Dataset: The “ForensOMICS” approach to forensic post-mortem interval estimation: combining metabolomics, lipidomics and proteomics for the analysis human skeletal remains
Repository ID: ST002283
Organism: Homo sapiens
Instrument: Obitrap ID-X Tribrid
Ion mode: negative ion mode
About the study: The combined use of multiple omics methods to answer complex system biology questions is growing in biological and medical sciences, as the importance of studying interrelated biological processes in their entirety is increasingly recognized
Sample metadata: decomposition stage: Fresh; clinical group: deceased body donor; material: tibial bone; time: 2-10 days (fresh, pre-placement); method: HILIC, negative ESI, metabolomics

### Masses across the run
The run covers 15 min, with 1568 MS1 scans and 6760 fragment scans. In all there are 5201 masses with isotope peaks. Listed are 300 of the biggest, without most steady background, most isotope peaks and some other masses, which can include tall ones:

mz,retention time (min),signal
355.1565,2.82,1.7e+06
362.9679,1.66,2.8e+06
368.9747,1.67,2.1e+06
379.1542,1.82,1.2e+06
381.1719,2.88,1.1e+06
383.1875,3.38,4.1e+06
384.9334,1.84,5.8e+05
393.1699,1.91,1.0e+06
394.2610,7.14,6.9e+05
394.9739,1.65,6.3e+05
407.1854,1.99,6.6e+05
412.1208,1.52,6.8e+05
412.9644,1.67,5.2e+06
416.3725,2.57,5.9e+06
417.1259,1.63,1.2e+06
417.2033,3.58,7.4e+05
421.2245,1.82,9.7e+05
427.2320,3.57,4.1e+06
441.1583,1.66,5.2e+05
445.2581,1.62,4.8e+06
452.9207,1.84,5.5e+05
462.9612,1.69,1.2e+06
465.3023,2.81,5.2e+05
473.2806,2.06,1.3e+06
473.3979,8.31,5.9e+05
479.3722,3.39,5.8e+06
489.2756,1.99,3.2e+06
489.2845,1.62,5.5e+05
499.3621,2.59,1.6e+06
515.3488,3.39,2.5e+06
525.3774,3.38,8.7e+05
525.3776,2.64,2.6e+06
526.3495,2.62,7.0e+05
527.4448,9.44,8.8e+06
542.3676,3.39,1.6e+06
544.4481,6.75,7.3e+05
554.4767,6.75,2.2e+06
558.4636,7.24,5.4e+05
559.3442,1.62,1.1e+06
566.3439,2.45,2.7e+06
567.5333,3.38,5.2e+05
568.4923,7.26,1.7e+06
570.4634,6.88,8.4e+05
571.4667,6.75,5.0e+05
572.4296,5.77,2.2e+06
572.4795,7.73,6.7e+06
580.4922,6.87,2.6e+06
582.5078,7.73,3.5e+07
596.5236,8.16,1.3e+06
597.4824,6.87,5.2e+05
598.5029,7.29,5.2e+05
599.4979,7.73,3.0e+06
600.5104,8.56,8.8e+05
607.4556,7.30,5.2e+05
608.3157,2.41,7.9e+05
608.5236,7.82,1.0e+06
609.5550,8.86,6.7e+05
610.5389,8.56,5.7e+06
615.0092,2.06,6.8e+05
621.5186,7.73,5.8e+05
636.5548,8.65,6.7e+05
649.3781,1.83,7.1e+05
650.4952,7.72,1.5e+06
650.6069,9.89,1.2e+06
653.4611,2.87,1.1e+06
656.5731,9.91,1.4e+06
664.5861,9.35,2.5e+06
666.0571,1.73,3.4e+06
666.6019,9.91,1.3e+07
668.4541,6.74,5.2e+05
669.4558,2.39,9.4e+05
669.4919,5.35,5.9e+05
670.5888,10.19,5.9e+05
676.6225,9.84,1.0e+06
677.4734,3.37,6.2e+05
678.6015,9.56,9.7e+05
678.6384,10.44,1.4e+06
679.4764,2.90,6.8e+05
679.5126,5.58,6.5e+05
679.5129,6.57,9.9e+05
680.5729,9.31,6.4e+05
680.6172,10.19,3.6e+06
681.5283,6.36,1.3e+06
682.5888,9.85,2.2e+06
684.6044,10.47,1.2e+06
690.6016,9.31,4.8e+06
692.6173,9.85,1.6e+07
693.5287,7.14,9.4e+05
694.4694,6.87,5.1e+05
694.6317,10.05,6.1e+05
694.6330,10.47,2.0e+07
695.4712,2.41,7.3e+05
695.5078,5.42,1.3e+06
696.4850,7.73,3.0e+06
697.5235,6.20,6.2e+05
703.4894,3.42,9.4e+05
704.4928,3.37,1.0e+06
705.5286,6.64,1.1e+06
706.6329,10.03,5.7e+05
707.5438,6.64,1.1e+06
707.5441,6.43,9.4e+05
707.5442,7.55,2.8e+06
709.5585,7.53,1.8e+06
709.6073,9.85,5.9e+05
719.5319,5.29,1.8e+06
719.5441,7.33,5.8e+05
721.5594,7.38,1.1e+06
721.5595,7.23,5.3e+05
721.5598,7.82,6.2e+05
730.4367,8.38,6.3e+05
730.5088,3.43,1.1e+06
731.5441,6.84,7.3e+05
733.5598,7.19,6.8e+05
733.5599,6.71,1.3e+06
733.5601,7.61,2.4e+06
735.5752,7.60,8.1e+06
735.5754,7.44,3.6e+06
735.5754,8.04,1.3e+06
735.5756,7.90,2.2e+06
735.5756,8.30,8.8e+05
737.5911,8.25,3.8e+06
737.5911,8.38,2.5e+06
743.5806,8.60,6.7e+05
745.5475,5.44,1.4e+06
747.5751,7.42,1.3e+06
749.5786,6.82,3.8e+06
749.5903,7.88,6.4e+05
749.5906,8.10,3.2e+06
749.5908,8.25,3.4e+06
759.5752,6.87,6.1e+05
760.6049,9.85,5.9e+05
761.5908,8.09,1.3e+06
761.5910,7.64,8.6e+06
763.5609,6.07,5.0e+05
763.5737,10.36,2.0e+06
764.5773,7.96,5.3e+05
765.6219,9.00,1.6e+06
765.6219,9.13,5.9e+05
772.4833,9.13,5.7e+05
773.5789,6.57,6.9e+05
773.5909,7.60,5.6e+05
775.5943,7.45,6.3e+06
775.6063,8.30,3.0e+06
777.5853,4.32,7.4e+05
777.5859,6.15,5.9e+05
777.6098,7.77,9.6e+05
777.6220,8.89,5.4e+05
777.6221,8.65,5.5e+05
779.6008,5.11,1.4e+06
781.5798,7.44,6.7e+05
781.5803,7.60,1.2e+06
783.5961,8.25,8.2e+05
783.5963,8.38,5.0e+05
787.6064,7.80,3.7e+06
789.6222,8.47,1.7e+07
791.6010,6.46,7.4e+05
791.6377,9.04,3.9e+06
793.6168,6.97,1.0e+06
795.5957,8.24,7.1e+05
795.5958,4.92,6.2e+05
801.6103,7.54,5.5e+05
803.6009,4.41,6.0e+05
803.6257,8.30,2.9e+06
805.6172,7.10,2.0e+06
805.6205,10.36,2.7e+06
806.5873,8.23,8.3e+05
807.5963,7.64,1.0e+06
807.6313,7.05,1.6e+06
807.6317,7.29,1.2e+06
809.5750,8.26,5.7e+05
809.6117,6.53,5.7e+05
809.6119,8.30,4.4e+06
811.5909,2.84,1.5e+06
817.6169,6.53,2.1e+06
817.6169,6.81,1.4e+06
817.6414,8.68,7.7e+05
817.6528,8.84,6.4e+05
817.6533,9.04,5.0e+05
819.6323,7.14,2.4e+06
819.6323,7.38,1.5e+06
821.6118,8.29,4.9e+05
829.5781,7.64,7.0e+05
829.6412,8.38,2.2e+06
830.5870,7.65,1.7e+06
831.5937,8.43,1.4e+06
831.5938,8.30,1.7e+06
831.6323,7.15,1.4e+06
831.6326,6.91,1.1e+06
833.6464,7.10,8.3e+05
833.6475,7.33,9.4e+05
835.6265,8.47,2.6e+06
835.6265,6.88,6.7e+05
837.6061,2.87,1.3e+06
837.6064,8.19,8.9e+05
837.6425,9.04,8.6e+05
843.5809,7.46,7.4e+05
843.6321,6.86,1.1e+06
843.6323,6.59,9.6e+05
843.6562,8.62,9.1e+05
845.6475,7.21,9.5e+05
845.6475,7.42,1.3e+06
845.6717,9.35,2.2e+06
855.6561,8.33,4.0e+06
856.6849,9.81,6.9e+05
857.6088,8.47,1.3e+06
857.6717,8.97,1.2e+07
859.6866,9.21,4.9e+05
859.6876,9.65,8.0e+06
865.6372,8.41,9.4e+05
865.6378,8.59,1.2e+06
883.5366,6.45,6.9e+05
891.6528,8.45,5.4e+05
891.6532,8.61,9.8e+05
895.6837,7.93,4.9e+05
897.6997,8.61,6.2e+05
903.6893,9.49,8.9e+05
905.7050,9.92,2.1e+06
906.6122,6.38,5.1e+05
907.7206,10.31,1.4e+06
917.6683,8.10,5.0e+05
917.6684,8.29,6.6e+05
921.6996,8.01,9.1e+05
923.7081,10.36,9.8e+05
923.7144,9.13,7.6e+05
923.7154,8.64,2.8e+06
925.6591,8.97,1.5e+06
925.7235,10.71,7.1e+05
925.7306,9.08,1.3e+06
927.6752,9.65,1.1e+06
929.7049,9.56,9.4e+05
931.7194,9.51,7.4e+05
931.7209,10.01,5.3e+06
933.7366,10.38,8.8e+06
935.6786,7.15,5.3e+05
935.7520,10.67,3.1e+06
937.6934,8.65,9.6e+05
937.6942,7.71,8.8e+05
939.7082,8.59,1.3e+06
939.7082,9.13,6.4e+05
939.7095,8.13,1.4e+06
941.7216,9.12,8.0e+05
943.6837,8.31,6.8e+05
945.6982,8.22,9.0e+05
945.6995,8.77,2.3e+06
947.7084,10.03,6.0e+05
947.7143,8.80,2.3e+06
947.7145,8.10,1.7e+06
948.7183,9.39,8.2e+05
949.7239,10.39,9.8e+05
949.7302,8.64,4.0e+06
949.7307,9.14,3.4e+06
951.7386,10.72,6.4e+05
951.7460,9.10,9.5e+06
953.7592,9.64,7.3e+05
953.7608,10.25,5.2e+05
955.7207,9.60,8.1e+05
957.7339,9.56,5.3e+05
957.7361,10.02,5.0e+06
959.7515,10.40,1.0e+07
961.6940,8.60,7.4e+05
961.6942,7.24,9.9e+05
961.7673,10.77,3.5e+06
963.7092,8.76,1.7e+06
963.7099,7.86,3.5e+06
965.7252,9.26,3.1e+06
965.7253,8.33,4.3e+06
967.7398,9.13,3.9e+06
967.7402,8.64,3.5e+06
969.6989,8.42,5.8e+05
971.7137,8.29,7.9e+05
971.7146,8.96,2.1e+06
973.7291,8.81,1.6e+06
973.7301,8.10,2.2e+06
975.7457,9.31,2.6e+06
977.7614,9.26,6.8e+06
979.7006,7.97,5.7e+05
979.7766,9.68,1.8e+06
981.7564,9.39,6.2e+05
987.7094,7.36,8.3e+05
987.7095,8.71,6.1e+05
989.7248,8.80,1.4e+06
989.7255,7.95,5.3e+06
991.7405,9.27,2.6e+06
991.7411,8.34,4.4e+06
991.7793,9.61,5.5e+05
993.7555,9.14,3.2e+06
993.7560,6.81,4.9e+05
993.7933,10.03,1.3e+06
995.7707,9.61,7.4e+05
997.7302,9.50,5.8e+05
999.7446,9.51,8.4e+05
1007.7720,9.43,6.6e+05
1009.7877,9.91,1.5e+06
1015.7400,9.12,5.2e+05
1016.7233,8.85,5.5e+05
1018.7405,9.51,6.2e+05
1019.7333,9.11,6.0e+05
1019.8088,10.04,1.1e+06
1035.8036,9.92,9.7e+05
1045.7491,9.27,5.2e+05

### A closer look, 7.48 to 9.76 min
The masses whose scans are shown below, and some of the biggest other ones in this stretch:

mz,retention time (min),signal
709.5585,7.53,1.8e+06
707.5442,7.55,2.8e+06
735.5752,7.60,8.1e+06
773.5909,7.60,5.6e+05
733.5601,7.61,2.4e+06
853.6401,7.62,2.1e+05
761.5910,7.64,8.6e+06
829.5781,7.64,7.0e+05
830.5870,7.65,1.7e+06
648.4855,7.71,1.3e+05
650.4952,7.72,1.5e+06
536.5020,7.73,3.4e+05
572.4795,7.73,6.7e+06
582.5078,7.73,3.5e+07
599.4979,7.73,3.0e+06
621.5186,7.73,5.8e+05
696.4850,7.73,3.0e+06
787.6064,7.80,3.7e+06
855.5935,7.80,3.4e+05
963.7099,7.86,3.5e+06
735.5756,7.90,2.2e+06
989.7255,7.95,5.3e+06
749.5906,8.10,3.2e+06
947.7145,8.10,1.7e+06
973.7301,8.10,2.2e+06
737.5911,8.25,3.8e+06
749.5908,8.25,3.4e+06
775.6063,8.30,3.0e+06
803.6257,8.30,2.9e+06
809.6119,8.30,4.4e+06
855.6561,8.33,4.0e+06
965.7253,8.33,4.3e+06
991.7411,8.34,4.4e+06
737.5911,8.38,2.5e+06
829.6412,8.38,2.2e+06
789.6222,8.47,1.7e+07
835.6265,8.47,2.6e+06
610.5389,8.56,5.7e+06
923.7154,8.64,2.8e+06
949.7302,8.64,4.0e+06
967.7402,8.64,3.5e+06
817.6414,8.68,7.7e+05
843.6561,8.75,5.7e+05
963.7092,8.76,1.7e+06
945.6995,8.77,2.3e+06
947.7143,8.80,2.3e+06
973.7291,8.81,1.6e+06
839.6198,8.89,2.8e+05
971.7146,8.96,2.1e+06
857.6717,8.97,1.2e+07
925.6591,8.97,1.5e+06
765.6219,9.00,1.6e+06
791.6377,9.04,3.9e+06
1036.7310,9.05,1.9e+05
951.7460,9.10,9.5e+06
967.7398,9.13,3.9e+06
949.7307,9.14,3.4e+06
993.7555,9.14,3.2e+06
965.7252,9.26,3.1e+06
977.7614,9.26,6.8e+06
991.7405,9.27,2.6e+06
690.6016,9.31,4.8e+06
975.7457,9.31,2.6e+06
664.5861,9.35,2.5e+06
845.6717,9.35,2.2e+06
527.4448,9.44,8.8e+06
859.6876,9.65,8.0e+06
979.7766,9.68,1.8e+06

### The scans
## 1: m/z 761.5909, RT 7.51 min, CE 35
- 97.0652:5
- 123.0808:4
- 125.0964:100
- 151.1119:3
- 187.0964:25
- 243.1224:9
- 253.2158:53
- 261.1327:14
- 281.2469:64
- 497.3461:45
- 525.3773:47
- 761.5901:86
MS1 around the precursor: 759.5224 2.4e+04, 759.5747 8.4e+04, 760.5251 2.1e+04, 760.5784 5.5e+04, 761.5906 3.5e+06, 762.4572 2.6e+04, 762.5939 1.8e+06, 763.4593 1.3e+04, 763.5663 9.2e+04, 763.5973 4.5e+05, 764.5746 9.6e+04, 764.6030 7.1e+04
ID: Ion formula probably C46H81O8-.
Peaks:
  761.5901 = C46H81O8- precursor
  525.3773 = C30H53O7-
  497.3461 = C28H49O7-
  281.2469 = C18H33O2-
  261.1327 = C12H21O6-
  253.2158 = C16H29O2-
  243.1224 = C12H19O5-
  187.0964 = C9H15O4-
  125.0964 = C8H13O-
  97.0652 = C6H9O-

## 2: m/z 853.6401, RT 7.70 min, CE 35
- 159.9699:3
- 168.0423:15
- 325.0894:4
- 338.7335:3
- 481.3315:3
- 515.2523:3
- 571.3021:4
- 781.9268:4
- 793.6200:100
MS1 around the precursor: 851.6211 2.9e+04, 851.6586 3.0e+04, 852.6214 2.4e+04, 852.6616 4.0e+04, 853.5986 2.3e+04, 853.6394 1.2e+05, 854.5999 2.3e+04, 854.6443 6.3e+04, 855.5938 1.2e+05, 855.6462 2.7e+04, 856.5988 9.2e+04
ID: Ion formula probably C48H90N2O8P-. This scan alone may not settle the call.
Peaks:
  793.6200 = C46H86N2O6P- (loss of C2H4O2)
  168.0423 = C4H11NO4P-

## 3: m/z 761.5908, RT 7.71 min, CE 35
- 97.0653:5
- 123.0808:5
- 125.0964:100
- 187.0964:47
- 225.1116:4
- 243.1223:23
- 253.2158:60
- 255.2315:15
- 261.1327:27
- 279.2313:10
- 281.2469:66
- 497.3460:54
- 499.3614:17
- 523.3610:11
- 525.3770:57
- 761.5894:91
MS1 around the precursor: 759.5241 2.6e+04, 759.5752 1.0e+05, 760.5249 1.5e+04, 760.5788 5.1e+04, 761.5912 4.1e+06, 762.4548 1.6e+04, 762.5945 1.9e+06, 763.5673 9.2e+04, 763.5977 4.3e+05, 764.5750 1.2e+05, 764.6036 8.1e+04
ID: Ion formula probably C46H81O8-.
Peaks:
  761.5894 = C46H81O8- precursor
  525.3770 = C30H53O7-
  523.3610 = C30H51O7-
  499.3614 = C28H51O7-
  497.3460 = C28H49O7-
  281.2469 = C18H33O2-
  279.2313 = C18H31O2-
  261.1327 = C12H21O6-
  255.2315 = C16H31O2-
  253.2158 = C16H29O2-
  243.1223 = C12H19O5-
  187.0964 = C9H15O4-
  125.0964 = C8H13O-
  123.0808 = C8H11O-
  97.0653 = C6H9O-

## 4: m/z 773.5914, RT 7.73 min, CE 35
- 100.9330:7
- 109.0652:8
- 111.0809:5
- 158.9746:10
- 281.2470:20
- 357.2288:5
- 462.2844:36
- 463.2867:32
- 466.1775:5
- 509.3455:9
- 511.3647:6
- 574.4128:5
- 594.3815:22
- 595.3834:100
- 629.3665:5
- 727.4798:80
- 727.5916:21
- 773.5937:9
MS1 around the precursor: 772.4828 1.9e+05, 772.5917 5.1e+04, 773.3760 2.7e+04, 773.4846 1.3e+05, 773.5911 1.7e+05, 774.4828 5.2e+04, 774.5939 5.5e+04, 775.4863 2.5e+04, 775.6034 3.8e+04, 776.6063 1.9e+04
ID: Ion formula C43H82NO10-; adduct and structure open. The selected precursor is its M+1 isotope peak.

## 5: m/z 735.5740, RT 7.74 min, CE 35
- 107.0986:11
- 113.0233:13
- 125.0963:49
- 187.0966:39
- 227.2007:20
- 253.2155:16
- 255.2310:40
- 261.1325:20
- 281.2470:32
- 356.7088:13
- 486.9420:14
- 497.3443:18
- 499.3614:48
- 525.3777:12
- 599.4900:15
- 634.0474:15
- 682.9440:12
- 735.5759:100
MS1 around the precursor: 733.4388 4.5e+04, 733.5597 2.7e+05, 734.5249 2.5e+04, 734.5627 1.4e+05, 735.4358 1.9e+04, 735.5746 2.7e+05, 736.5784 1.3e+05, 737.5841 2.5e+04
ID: C44H79O8-; most likely C44H80O8 as [M-H]-. No structure assigned. Class: Glycerolipids.
Peaks:
  735.5759 = C44H79O8- precursor
  599.4900 = C35H67O7- (loss of C9H12O)
  525.3777 = C30H53O7-
  499.3614 = C28H51O7-
  497.3443 = C28H49O7-
  281.2470 = C18H33O2-
  261.1325 = C12H21O6-
  255.2310 = C16H31O2-
  253.2155 = C16H29O2-
  227.2007 = C14H27O2-
  187.0966 = C9H15O4-
  125.0963 = C8H13O-
  113.0233 = C5H5O3-

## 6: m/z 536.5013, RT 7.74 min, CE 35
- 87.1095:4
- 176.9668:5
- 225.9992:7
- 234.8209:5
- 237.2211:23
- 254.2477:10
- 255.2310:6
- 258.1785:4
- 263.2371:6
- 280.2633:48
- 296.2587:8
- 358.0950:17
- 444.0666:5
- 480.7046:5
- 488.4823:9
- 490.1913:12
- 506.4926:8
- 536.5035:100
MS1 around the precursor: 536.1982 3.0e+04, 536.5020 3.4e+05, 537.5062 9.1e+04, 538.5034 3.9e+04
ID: Probably Cer 34:1;O2, C34H67NO3, as [M-H]-. Another ion of the same compound would help confirm this.
Peaks:
  536.5035 = C34H66NO3- precursor
  506.4926 = C33H64NO2- (loss of CH2O)
  488.4823 = C33H62NO- (loss of CH4O2)
  296.2587 = C18H34NO2-
  280.2633 = C18H34NO-
  263.2371 = C18H31O-
  255.2310 = C16H31O2-
  254.2477 = C16H32NO-
  237.2211 = C16H29O-

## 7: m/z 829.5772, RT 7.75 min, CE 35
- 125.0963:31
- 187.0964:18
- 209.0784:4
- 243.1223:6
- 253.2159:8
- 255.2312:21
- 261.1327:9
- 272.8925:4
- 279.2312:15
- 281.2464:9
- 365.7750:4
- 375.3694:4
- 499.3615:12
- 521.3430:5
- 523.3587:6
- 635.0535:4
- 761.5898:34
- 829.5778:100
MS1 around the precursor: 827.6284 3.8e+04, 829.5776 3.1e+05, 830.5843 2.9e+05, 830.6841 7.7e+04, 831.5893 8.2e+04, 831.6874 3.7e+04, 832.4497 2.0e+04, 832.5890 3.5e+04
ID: This mass peaks at the same time as that of scan 1, and together they fit one molecule, C46H82O8, as [M-H]- there and [M-H+HCOONa]- here. The ion is then C47H82NaO10-.
Peaks:
  829.5778 = C47H82NaO10- precursor
  255.2312 = C16H31O2-
  209.0784 = C9H14NaO4-
  187.0964 = C9H15O4-
  125.0963 = C8H13O-

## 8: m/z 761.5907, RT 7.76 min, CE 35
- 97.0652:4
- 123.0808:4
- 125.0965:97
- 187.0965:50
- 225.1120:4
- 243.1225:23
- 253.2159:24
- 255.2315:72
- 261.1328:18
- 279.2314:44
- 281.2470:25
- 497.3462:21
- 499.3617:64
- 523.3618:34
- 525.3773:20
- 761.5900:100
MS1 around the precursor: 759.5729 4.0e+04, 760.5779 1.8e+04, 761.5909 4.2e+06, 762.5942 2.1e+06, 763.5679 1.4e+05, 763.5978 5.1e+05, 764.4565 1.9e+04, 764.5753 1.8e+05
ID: Ion formula probably C46H81O8-.
Peaks:
  761.5900 = C46H81O8- precursor
  525.3773 = C30H53O7-
  523.3618 = C30H51O7-
  499.3617 = C28H51O7-
  497.3462 = C28H49O7-
  281.2470 = C18H33O2-
  279.2314 = C18H31O2-
  261.1328 = C12H21O6-
  255.2315 = C16H31O2-
  253.2159 = C16H29O2-
  243.1225 = C12H19O5-
  225.1120 = C12H17O4-
  187.0965 = C9H15O4-
  125.0965 = C8H13O-
  97.0652 = C6H9O-

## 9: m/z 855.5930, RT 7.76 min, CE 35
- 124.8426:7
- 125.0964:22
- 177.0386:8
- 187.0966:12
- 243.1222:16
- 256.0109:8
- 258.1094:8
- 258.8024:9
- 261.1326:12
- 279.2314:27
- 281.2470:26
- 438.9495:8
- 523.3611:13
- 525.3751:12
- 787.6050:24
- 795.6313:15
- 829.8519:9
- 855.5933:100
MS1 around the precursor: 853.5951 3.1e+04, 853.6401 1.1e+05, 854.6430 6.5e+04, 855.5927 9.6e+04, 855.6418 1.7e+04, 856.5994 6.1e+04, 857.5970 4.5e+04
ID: Ion formula probably C49H84NaO10-.
Peaks:
  855.5933 = C49H84NaO10- precursor
  187.0966 = C9H15O4-
  125.0964 = C8H13O-

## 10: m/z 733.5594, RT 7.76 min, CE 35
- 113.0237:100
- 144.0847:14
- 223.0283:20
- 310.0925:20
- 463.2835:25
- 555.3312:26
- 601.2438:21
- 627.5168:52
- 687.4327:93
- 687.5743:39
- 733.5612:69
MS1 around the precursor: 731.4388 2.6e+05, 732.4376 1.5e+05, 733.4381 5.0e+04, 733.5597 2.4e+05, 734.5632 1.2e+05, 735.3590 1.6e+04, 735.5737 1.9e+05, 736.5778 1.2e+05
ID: Ion formula probably C44H77O8-. This scan alone may not settle the call. Much of the strong signal is not assigned to this ion.

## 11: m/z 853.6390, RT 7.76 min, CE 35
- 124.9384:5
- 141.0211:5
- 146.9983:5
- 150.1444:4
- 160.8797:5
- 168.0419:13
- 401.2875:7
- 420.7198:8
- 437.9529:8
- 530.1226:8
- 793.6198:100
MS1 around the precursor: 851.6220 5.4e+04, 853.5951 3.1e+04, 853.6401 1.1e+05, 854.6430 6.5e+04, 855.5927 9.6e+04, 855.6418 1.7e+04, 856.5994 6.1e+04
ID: Tentatively the lipid PE-Cer 44:4;O2 (C46H87N2O6P, [M+CH3COO]-). This scan alone may not settle the call.
Peaks:
  793.6198 = C46H86N2O6P- (loss of C2H4O2)
  168.0419 = C4H11NO4P-

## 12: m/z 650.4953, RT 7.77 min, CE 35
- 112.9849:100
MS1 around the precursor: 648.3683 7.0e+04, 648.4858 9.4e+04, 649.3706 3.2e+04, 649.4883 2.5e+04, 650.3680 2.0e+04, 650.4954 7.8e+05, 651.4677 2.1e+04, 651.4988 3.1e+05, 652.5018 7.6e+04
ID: Comes out with scan 6, and together they fit one molecule, C34H67NO3, as [M-H]- there and [M+CF3COO]- here. Tentatively the lipid Cer 34:1;O2 (C34H67NO3, [M+CF3COO]-). Another ion of the same compound would help confirm this.
Peaks:
  112.9849 = C2F3O2-

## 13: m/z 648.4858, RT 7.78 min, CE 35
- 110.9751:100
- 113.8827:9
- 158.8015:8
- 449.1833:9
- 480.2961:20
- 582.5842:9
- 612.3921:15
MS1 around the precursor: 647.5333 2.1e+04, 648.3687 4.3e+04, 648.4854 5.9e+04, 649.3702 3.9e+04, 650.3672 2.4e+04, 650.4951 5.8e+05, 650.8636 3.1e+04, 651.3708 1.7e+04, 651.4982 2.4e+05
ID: Ranked ion formulas (unconfirmed): C35H70NO7S-, score 0.32.

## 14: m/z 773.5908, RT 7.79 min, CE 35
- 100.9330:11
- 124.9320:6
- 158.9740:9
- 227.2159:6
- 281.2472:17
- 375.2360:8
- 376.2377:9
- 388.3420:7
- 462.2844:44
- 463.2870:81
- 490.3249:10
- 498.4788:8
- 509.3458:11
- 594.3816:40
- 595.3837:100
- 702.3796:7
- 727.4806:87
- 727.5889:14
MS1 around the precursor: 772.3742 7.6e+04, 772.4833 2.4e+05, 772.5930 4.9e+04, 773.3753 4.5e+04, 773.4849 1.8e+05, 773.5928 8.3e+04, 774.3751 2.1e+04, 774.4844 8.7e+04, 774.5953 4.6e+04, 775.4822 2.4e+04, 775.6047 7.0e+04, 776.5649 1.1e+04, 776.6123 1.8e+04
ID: Ion formula probably C43H82NO10-. The selected precursor is its M+1 isotope peak. The spectrum may be mixed.

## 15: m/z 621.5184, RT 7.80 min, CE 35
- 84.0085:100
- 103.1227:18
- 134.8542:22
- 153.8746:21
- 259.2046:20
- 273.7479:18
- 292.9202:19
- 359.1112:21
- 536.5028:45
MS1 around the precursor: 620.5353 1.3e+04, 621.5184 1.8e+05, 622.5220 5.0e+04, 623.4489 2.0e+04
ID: Ranked ion formulas (unconfirmed): C37H69N2O5-, score 0.16.

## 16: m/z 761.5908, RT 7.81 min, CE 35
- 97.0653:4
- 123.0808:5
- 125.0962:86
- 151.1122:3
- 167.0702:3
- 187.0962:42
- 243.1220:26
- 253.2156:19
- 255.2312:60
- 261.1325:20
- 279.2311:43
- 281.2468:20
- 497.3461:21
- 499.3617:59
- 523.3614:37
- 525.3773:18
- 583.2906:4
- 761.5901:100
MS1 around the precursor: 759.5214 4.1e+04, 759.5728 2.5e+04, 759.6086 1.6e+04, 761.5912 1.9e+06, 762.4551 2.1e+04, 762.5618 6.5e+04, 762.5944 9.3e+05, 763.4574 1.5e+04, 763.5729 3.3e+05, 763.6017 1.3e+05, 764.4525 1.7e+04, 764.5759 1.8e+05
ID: Ion formula probably C46H81O8-.
Peaks:
  761.5901 = C46H81O8- precursor
  525.3773 = C30H53O7-
  523.3614 = C30H51O7-
  499.3617 = C28H51O7-
  497.3461 = C28H49O7-
  281.2468 = C18H33O2-
  279.2311 = C18H31O2-
  261.1325 = C12H21O6-
  255.2312 = C16H31O2-
  253.2156 = C16H29O2-
  243.1220 = C12H19O5-
  187.0962 = C9H15O4-
  125.0962 = C8H13O-
  123.0808 = C8H11O-
  97.0653 = C6H9O-

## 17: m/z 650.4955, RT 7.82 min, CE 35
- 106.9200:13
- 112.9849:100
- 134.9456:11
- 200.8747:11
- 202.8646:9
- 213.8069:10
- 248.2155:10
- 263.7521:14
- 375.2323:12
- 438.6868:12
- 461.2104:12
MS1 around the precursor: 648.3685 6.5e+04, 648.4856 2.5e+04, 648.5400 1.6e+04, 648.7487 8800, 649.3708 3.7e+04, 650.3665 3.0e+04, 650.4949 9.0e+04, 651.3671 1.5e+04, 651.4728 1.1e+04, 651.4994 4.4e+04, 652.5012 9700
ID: Elutes with scan 6, and the two masses fit one molecule, C34H67NO3, as [M-H]- there and [M+CF3COO]- here. Going by this scan only: Ion formula probably C36H69NNaO7-. Another ion of the same compound would help confirm this.
Peaks:
  375.2323 = C17H36NaO7-
  112.9849 = C2H2NaO4-

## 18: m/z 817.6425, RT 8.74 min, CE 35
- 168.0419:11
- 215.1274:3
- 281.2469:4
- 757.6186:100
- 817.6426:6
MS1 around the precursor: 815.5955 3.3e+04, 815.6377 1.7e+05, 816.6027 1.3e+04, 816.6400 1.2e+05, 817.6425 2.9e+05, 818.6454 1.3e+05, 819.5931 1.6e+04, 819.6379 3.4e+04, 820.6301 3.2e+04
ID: [M+HCOO]- of SM 39:1;O2, C44H89N2O6P (rule-based lipid annotation).
Peaks:
  817.6426 = C45H90N2O8P- precursor
  757.6186 = C43H86N2O6P- (loss of C2H4O2)
  281.2469 = C18H33O2-
  168.0419 = C4H11NO4P-

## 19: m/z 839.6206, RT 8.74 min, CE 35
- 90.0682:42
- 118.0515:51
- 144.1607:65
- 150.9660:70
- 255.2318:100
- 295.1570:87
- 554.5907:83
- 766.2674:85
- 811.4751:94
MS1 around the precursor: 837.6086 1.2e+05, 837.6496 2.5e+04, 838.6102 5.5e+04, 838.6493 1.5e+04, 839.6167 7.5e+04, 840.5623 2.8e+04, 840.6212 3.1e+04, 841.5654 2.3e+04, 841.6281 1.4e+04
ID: Ion formula C45H89N2NaO8P-; adduct and structure open. Another ion of the same compound would help confirm this.
Peaks:
  255.2318 = C16H31O2-
  118.0515 = C4H8NO3-

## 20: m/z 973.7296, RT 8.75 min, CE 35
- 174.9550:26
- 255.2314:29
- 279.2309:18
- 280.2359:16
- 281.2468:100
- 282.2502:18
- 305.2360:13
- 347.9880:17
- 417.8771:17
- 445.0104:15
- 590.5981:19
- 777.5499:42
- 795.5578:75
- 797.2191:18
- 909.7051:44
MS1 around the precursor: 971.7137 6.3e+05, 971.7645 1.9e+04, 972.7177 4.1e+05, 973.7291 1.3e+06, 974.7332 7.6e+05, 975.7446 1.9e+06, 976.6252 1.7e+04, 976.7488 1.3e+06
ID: Ion formula C58H101O11-; adduct and structure open. This scan alone may not settle the call.
Peaks:
  909.7051 = C53H97O11- (loss of C5H4)
  795.5578 = C45H79O11- (loss of C13H22)
  777.5499 = C45H77O10- (loss of C13H24O)
  281.2468 = C18H33O2-
  279.2309 = C18H31O2-
  255.2314 = C16H31O2-

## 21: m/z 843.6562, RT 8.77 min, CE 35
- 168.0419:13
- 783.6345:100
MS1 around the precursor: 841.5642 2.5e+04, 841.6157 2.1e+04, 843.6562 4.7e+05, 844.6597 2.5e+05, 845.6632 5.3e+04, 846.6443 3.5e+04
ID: Lipid SM 41:2;O2 (C46H91N2O6P, [M+HCOO]-); chains and positions are not fixed.
Peaks:
  783.6345 = C45H88N2O6P- (loss of C2H4O2)
  168.0419 = C4H11NO4P-

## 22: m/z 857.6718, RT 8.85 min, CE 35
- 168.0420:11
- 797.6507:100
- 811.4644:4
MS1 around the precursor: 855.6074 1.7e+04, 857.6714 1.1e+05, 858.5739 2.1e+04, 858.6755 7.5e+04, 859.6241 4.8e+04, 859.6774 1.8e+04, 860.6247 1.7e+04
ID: SM 42:2;O2, C47H93N2O6P, [M+HCOO]-; sphingomyelin by its class-specific fragments.
Peaks:
  797.6507 = C46H90N2O6P- (loss of C2H4O2)
  168.0420 = C4H11NO4P-

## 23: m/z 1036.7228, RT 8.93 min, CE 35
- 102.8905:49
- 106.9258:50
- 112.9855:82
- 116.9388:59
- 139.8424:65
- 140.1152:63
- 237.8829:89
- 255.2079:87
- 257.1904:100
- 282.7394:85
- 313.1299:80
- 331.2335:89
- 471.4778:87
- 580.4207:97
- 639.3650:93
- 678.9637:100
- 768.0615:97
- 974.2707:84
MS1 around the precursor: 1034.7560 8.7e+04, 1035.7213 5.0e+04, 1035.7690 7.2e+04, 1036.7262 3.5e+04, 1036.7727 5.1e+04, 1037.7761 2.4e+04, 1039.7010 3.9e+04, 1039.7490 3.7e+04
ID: Ion formula probably C54H102NO17-. Another ion of the same compound would help confirm this. Much of the strong signal is not assigned to this ion. The spectrum may be mixed.

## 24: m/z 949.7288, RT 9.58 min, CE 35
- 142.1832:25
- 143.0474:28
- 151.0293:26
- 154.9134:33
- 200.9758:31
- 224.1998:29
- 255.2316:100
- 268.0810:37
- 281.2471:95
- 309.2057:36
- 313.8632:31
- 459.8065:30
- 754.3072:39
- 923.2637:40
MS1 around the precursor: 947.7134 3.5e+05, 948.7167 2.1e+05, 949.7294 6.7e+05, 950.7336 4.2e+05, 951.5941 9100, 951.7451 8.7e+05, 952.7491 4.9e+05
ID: Ion formula probably C56H101O11-. This scan alone may not settle the call. Much of the strong signal is not assigned to this ion.

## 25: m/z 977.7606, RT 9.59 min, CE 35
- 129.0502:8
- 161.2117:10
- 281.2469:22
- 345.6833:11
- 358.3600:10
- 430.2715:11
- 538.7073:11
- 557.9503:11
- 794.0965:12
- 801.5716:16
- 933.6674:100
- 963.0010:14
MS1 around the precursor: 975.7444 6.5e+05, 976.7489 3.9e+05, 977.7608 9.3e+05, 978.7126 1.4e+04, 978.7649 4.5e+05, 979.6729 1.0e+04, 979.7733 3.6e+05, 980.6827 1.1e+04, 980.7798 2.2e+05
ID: Ion formula probably C65H101O6-. This scan alone may not settle the call. Much of the strong signal is not assigned to this ion.

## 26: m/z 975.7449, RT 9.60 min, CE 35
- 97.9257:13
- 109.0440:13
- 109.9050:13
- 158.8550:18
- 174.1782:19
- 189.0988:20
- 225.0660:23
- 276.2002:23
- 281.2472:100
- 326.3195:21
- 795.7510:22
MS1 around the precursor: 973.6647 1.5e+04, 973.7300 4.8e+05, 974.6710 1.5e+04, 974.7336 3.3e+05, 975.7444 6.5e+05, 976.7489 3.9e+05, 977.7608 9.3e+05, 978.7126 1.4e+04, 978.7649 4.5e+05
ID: Ion formula probably C58H101O11-. The selected precursor is its M+2 isotope peak.

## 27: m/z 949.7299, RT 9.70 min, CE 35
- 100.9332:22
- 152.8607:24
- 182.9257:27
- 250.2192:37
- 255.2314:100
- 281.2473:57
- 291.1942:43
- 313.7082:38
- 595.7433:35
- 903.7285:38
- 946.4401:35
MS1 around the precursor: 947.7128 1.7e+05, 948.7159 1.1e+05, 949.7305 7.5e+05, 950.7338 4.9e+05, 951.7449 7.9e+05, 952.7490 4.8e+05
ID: Ion formula probably C56H101O11-.
Peaks:
  903.7285 = C55H99O9- (loss of CH2O2)
  291.1942 = C18H27O3-
  281.2473 = C18H33O2-
  255.2314 = C16H31O2-

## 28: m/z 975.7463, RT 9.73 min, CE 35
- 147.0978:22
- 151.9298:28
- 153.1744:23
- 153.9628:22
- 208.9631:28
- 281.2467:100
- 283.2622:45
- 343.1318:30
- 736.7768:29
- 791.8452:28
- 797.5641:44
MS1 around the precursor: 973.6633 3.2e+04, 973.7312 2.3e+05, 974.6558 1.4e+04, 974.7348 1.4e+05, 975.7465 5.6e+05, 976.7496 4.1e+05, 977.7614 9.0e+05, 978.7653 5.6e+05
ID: Ion formula probably C65H99O6-.
Peaks:
  797.5641 = C52H77O6- (loss of C13H22)
  343.1318 = C23H19O3-
  283.2622 = C18H35O2-
  281.2467 = C18H33O2-

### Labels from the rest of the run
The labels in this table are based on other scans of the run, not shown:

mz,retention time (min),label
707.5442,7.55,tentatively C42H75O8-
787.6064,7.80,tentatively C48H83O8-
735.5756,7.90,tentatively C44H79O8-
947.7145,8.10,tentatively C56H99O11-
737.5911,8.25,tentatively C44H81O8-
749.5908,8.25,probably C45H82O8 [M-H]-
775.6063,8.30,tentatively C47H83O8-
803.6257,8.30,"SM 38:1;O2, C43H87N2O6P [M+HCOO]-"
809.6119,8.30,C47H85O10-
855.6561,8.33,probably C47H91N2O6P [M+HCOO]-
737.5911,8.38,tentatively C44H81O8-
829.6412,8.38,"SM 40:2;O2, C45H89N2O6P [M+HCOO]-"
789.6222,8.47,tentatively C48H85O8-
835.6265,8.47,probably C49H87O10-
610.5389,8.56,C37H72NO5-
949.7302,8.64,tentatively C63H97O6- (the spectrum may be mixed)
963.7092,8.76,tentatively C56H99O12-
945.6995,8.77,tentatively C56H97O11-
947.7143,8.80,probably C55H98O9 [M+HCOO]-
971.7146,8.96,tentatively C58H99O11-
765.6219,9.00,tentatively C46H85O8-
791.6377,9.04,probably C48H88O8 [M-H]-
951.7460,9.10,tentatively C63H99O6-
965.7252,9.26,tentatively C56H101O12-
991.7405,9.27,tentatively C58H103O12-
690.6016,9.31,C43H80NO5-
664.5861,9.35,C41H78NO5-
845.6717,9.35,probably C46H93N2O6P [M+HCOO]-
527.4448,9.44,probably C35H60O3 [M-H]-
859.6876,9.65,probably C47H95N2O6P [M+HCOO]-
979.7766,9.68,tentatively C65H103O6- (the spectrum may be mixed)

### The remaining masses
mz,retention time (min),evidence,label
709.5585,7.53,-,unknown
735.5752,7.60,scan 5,probably C44H80O8 [M-H]-
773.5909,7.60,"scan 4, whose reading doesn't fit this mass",unknown
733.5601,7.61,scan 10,tentatively C44H77O8- (the spectrum may be mixed)
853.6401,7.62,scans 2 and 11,"tentatively PE-Cer 44:4;O2, C46H87N2O6P [M+CH3COO]-"
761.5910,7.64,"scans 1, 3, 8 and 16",tentatively C46H81O8-
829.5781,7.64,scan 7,tentatively C47H82NaO10-
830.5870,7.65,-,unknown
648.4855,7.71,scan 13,unknown
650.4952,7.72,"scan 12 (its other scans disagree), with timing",probably [M+CF3COO]- of the molecule that gives 536.5020 (likely Cer 34:1;O2)
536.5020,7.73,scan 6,"likely Cer 34:1;O2, C34H67NO3 [M-H]-"
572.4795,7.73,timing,probably [M+Cl]- of the molecule that gives 536.5020 (likely Cer 34:1;O2)
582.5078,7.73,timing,probably [M+HCOO]- of the molecule that gives 536.5020 (likely Cer 34:1;O2)
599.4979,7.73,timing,probably [M+NO3]- of the molecule that gives 536.5020 (likely Cer 34:1;O2)
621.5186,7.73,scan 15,unknown
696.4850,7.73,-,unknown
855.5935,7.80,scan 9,tentatively C49H84NaO10-
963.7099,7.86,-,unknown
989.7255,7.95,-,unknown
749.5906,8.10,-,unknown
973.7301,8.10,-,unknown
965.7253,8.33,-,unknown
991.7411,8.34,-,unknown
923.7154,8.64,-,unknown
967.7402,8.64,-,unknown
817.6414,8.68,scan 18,"SM 39:1;O2, C44H89N2O6P [M+HCOO]-"
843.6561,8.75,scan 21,"SM 41:2;O2, C46H91N2O6P [M+HCOO]-"
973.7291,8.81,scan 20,probably C58H101O11-
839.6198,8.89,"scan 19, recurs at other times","probably C45H89N2NaO8P- (perhaps background, or a peak's tail)"
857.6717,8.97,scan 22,"SM 42:2;O2, C47H93N2O6P [M+HCOO]-"
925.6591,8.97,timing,probably [M+HCOO+HCOONa]- of the molecule that gives 857.6717 (SM 42:2;O2)
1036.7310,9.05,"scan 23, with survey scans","probably an isotope peak of 1035.7266, and not the ion that its scan alone suggests"
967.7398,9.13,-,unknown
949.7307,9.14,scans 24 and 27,tentatively C56H101O11- (the spectrum may be mixed)
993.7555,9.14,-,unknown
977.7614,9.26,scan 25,tentatively C65H101O6- (the spectrum may be mixed)
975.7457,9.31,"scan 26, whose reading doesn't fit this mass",unknown

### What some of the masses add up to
- At 7.73 min, 5 masses probably come from one molecule, likely Cer 34:1;O2 (C34H67NO3): 536.5020 [M-H]-, 582.5078 [M+HCOO]-, 572.4795 [M+Cl]-, 599.4979 [M+NO3]- and 650.4952 [M+CF3COO]-.
- At 8.97 min, 2 masses probably come from one molecule, SM 42:2;O2 (C47H93N2O6P): 857.6717 [M+HCOO]- and 925.6591 [M+HCOO+HCOONa]-.